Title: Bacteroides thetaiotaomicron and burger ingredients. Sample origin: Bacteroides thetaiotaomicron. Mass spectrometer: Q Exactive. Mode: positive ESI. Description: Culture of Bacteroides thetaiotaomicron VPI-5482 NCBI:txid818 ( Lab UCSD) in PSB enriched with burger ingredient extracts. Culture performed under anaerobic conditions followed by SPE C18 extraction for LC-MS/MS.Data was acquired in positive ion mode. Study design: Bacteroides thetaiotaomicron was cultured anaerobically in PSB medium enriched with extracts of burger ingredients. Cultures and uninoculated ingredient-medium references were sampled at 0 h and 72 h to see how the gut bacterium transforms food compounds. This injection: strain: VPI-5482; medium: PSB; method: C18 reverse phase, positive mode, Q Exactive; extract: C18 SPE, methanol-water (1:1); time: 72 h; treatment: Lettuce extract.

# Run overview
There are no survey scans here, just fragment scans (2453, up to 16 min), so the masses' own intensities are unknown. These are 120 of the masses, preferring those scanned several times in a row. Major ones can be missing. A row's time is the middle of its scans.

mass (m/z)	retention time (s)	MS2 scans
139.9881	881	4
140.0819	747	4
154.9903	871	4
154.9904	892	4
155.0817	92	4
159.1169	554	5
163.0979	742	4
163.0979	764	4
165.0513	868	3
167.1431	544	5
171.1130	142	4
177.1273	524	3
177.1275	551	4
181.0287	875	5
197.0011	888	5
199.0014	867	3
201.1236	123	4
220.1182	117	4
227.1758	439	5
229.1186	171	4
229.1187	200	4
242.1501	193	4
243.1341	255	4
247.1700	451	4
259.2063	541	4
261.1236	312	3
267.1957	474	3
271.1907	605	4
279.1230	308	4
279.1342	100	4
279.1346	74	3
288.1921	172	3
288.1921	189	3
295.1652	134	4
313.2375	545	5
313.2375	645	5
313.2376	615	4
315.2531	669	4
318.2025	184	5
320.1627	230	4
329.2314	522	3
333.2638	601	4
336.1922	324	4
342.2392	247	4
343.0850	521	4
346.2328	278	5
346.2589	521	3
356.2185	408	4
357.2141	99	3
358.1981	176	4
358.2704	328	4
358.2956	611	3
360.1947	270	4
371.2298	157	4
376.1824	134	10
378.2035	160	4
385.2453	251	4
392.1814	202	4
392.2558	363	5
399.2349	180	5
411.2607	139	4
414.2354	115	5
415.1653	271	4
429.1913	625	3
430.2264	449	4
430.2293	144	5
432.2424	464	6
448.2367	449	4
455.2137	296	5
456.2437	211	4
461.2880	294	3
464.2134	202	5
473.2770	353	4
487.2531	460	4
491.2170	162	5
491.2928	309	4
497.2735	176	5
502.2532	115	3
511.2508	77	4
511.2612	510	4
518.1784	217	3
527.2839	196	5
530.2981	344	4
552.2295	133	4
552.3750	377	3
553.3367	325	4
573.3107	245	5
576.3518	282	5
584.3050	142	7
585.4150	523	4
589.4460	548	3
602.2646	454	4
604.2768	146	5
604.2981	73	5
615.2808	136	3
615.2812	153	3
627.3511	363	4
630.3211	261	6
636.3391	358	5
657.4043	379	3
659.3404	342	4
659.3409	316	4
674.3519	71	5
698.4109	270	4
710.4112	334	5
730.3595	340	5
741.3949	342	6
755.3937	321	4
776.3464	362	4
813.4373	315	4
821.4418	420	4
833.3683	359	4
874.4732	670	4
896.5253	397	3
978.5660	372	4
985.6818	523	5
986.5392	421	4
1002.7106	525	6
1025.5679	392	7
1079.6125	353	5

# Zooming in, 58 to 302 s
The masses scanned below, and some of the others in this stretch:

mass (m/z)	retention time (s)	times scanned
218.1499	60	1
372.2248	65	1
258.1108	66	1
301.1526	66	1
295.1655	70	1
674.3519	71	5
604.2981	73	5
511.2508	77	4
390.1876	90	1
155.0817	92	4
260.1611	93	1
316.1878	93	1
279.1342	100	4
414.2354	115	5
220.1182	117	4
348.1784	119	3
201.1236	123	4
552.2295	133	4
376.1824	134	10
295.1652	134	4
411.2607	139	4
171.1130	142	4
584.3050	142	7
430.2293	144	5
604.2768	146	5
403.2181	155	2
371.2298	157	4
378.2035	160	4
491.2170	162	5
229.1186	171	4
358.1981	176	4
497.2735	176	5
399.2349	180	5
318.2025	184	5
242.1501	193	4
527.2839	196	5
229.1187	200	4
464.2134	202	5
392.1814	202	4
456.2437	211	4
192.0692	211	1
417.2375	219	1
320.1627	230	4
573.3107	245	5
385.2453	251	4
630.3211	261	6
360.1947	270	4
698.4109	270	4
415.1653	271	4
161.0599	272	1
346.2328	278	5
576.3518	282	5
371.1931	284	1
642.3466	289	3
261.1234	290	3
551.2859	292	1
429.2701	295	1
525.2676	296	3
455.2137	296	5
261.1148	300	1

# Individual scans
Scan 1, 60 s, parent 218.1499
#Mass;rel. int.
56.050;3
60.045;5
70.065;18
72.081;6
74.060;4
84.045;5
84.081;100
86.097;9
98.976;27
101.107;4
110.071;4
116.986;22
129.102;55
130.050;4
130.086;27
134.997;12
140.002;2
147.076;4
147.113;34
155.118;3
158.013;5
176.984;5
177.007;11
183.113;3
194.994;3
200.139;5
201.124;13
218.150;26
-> Level 3: related to the [M+H]+ ion of H-Lys-Leu-OH, CC(C)CC(NC(=O)C(N)CCCCN)C(=O)O, with -C3H6 (-42.0470 Da). That gives C9H19N3O3 ([M+H]+). The scaffold is a hypothesis.

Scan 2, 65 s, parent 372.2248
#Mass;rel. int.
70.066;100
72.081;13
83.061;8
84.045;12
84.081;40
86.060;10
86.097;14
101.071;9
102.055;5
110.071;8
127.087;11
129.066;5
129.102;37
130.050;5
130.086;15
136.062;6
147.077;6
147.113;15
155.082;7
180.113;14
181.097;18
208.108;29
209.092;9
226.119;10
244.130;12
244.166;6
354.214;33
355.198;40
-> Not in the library, but it fragments like glutaminylleucyllysine (CC(C)CC(NC(=O)C(N)CCC(N)=O)C(=O)NC(CCCCN)C(=O)O) offset by -16.0313 = -CH4. That gives C16H29N5O5 ([M+H]+). The formula is firmer than the structure.

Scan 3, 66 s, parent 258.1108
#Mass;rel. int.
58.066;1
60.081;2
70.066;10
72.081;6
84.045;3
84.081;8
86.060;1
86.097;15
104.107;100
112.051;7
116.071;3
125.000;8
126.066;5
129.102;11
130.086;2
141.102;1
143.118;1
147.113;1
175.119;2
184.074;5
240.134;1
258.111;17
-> Tentative: Glycero-3-phosphocholine (C8H21NO6P, [M]+), C[N+](C)(C)CCOP(=O)(O)OCC(O)CO, or a close isomer.

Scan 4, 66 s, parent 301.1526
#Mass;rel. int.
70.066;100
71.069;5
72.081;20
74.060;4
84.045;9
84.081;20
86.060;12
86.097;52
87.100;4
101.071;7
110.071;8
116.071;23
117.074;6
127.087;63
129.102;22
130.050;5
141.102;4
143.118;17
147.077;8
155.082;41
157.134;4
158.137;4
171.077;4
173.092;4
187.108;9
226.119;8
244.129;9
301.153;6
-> Ion formula probably C15H22N2NaO3+. Another ion of the same compound would help confirm this.

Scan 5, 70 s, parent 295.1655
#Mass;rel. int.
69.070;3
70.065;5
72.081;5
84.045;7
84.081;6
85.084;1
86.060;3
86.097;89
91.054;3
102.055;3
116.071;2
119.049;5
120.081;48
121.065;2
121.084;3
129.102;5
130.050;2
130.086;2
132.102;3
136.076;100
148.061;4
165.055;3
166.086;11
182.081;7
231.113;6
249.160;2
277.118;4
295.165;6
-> Formula C15H22N2O4, ion [M+H]+. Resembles H-Tyr-Leu-OH (CC(C)CC(NC(=O)C(N)Cc1ccc(O)cc1)C(=O)O) but not peak for peak; possibly an isomer.

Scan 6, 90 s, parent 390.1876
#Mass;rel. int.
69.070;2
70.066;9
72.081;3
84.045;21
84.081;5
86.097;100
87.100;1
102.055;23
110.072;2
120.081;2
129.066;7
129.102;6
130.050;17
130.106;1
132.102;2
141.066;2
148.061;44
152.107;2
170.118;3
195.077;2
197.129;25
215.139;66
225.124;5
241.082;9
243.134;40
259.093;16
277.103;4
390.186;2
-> Tentatively Leu-Glu-Glu, CC(C)CC(N)C(=O)NC(CCC(=O)O)C(=O)NC(CCC(=O)O)C(=O)O or a related isomer (C16H27N3O8, [M+H]+).
Structure candidates for C16H27N3O8 [M+H]+, most likely first: Leu-Glu-Glu, CC(C)CC(N)C(=O)NC(CCC(=O)O)C(=O)NC(CCC(=O)O)C(=O)O: 0.40; Ile-Glu-Glu, CCC(C)C(N)C(=O)NC(CCC(=O)O)C(=O)NC(CCC(=O)O)C(=O)O: 0.06; not listed: 0.54

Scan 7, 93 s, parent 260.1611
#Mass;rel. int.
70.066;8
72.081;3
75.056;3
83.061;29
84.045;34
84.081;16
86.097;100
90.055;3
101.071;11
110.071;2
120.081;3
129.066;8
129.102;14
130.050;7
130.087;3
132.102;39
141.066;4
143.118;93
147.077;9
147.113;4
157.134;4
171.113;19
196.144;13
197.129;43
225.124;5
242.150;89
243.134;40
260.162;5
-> C11H22N3O4+; most likely C11H21N3O4 as [M+H]+. No structure assigned.
Structure candidates for C11H21N3O4 [M+H]+, most likely first: Gln-Ile, CCC(C)C(NC(=O)C(N)CCC(N)=O)C(=O)O: 0.13; Gln-Leu, CC(C)CC(NC(=O)C(N)CCC(N)=O)C(=O)O: 0.04; not listed: 0.83

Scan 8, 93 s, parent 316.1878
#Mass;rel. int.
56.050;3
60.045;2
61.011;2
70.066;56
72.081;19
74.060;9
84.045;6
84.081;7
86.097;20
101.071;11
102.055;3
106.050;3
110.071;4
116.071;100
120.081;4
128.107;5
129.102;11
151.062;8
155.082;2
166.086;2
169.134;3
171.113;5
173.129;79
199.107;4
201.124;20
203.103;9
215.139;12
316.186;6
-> C14H26N3O5+; most likely C14H25N3O5 as [M+H]+. No structure assigned. Likely class: Carboxylic acids and derivatives.
Structure candidates for C14H25N3O5 [M+H]+, most likely first: Thr-Val-Pro, CC(C)C(NC(=O)C(N)C(C)O)C(=O)N1CCCC1C(=O)O: 0.20; not listed: 0.80

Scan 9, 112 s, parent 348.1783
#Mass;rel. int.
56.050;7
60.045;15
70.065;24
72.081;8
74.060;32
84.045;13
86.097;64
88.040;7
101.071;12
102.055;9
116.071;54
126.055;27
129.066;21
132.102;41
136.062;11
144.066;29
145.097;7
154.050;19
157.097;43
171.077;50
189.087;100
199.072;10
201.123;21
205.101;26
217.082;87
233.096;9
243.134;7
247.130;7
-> C14H26N3O7+; most likely C14H25N3O7 as [M+H]+. No structure assigned.

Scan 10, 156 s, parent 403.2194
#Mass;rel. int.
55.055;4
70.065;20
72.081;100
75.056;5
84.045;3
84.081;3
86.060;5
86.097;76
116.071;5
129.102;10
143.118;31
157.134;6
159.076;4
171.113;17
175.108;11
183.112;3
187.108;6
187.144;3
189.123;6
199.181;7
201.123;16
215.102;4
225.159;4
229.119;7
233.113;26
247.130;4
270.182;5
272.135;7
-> C17H31N4O7+; most likely C17H30N4O7 as [M+H]+. No structure assigned.
Structure candidates for C17H30N4O7 [M+H]+, most likely first: CC(C)CC(NC(=O)CN)C(=O)NC(C(=O)NC(CC(=O)O)C(=O)O)C(C)C (in silico): 0.07; CCC(C)C(NC(=O)CN)C(=O)NC(C(=O)NC(CC(=O)O)C(=O)O)C(C)C (in silico): 0.04; not listed: 0.89

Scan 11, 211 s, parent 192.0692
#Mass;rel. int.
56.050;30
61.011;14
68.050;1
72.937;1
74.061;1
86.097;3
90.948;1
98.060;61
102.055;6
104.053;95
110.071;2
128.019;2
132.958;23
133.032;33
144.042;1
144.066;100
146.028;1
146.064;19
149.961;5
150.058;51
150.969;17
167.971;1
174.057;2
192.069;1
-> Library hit: N-acetyl-dl-methionine; C7H13NO3S; [M+H]+; CSCCC(NC(C)=O)C(=O)O. The spectrum does not separate it from CCCC(=O)NC(CS)C(=O)O.

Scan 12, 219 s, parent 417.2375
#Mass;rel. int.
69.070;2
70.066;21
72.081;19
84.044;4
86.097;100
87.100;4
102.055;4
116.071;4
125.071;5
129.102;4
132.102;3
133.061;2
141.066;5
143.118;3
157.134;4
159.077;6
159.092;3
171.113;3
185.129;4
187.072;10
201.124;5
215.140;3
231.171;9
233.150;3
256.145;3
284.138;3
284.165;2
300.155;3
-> Small ions: 159.077 C6H11N2O3+, 141.066 C6H9N2O2+, 86.097 C5H12N+, 72.081 C4H10N+, 70.066 C4H8N+.

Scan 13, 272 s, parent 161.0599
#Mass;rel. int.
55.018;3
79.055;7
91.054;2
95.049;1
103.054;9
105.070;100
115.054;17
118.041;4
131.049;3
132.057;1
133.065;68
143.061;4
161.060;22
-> Ion formula C10H9O2+; adduct and structure open.

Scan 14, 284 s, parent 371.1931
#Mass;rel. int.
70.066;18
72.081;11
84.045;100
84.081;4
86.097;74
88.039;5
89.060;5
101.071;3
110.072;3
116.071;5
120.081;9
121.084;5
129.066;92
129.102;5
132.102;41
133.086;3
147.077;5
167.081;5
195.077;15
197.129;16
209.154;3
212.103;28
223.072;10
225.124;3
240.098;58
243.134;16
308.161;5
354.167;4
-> C16H27N4O6+; most likely C16H26N4O6 as [M+H]+. No structure assigned.
Structure candidates for C16H26N4O6 [M+H]+, most likely first: CC(C)CC(NC(=O)C(CCC(N)=O)NC(=O)C1CCC(=O)N1)C(=O)O (in silico): 0.09; CCC(C)C(NC(=O)C(CCC(N)=O)NC(=O)C1CCC(=O)N1)C(=O)O (in silico): 0.03; not listed: 0.88

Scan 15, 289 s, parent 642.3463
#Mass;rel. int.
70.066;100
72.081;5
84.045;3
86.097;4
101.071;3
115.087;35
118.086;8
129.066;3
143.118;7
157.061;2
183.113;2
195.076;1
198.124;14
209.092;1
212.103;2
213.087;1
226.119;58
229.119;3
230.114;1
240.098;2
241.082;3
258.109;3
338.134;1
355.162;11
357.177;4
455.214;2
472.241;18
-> C28H48N7O10+; most likely C28H47N7O10 as [M+H]+. No structure assigned.

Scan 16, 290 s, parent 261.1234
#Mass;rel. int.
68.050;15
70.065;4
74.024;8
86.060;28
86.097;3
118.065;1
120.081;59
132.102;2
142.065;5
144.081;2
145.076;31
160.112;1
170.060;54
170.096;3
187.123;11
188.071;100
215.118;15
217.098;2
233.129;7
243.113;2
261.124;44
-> Ion formula C14H17N2O3+; adduct and structure open.

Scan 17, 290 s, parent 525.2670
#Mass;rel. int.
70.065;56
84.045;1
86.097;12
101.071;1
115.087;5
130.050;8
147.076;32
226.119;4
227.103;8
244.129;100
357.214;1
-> Ion formula C23H37N6O8+; adduct and structure open.

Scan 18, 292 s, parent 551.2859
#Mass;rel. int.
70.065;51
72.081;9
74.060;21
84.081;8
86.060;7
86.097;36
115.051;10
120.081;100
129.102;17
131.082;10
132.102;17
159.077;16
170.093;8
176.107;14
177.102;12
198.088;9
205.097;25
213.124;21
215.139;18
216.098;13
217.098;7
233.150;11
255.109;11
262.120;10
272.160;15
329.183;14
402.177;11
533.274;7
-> Small ions: 129.102 C6H13N2O+, 120.081 C8H10N+, 86.097 C5H12N+, 74.060 C3H8NO+, 70.065 C4H8N+.

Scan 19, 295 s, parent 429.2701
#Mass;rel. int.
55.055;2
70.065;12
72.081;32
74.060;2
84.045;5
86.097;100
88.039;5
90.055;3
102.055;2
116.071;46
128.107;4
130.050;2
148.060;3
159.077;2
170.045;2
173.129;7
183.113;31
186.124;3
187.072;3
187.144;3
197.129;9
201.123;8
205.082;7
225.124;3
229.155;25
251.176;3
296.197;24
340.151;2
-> C20H37N4O6+; most likely C20H36N4O6 as [M+H]+. No structure assigned.

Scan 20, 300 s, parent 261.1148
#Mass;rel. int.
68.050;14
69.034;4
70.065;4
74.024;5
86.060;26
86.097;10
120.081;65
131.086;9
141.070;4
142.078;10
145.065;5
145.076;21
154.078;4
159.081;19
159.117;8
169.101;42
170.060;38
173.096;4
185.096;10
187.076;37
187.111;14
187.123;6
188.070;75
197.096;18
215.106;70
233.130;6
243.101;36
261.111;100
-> Small ions: 169.101 C13H13+, 145.076 C9H9N2+, 131.086 C10H11+, 120.081 C8H10N+, 68.050 C4H6N+.

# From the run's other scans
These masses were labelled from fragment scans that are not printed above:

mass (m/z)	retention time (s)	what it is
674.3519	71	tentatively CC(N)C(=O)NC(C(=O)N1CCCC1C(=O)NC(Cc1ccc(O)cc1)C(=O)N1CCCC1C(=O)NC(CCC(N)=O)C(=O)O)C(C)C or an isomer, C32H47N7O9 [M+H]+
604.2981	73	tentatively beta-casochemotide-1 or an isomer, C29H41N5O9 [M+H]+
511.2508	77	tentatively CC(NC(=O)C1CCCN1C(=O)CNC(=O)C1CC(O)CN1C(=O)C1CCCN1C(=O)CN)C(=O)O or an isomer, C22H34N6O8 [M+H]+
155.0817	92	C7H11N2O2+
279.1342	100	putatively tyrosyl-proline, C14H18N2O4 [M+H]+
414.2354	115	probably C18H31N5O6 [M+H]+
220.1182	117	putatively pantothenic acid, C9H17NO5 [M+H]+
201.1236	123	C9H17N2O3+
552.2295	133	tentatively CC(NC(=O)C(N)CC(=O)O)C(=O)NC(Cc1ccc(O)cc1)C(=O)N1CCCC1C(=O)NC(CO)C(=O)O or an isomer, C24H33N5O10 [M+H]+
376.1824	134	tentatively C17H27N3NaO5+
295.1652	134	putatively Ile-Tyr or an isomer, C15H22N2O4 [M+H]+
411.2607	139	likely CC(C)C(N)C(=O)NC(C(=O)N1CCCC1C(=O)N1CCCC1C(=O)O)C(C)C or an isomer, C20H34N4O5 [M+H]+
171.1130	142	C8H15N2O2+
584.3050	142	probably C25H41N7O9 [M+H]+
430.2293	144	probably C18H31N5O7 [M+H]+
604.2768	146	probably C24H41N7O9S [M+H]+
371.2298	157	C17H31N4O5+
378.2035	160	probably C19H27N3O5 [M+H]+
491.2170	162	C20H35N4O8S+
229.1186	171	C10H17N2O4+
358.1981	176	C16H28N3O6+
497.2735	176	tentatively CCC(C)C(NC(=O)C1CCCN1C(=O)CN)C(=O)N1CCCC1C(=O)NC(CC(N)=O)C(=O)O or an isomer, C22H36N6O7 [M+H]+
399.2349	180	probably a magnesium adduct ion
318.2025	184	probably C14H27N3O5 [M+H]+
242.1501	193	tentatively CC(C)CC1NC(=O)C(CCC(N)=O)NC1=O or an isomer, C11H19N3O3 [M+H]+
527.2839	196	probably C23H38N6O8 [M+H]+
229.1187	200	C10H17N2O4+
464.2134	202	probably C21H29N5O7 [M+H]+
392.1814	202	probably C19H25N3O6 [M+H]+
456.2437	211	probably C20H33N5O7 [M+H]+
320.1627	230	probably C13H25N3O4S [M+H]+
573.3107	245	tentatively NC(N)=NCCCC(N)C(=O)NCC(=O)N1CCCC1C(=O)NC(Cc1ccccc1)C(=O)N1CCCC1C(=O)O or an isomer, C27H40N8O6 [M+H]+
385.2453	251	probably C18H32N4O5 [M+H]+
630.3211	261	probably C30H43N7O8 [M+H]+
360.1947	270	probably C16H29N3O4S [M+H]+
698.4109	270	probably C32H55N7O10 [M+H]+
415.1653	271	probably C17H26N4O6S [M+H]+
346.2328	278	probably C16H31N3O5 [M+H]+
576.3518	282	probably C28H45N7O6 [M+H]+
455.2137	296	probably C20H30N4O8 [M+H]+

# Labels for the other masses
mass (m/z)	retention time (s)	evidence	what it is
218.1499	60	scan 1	probably C9H19N3O3 [M+H]+
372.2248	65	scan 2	probably C16H29N5O5 [M+H]+
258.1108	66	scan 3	tentatively Glycero-3-phosphocholine or an isomer, C8H21NO6P [M]+
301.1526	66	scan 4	tentatively C15H22N2NaO3+
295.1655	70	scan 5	tentatively H-Tyr-Leu-OH or an isomer, C15H22N2O4 [M+H]+
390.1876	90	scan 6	tentatively Leu-Glu-Glu or an isomer, C16H27N3O8 [M+H]+
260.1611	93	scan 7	probably C11H21N3O4 [M+H]+
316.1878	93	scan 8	probably C14H25N3O5 [M+H]+
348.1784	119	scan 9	probably C14H25N3O7 [M+H]+
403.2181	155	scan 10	probably C17H30N4O7 [M+H]+
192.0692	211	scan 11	putatively N-acetyl-dl-methionine or an isomer, C7H13NO3S [M+H]+
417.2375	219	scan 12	not assigned
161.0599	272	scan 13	C10H9O2+
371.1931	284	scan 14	probably C16H26N4O6 [M+H]+
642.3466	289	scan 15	probably C28H47N7O10 [M+H]+
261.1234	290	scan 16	C14H17N2O3+
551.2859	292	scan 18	not assigned
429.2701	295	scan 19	probably C20H36N4O6 [M+H]+
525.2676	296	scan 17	C23H37N6O8+
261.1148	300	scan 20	not assigned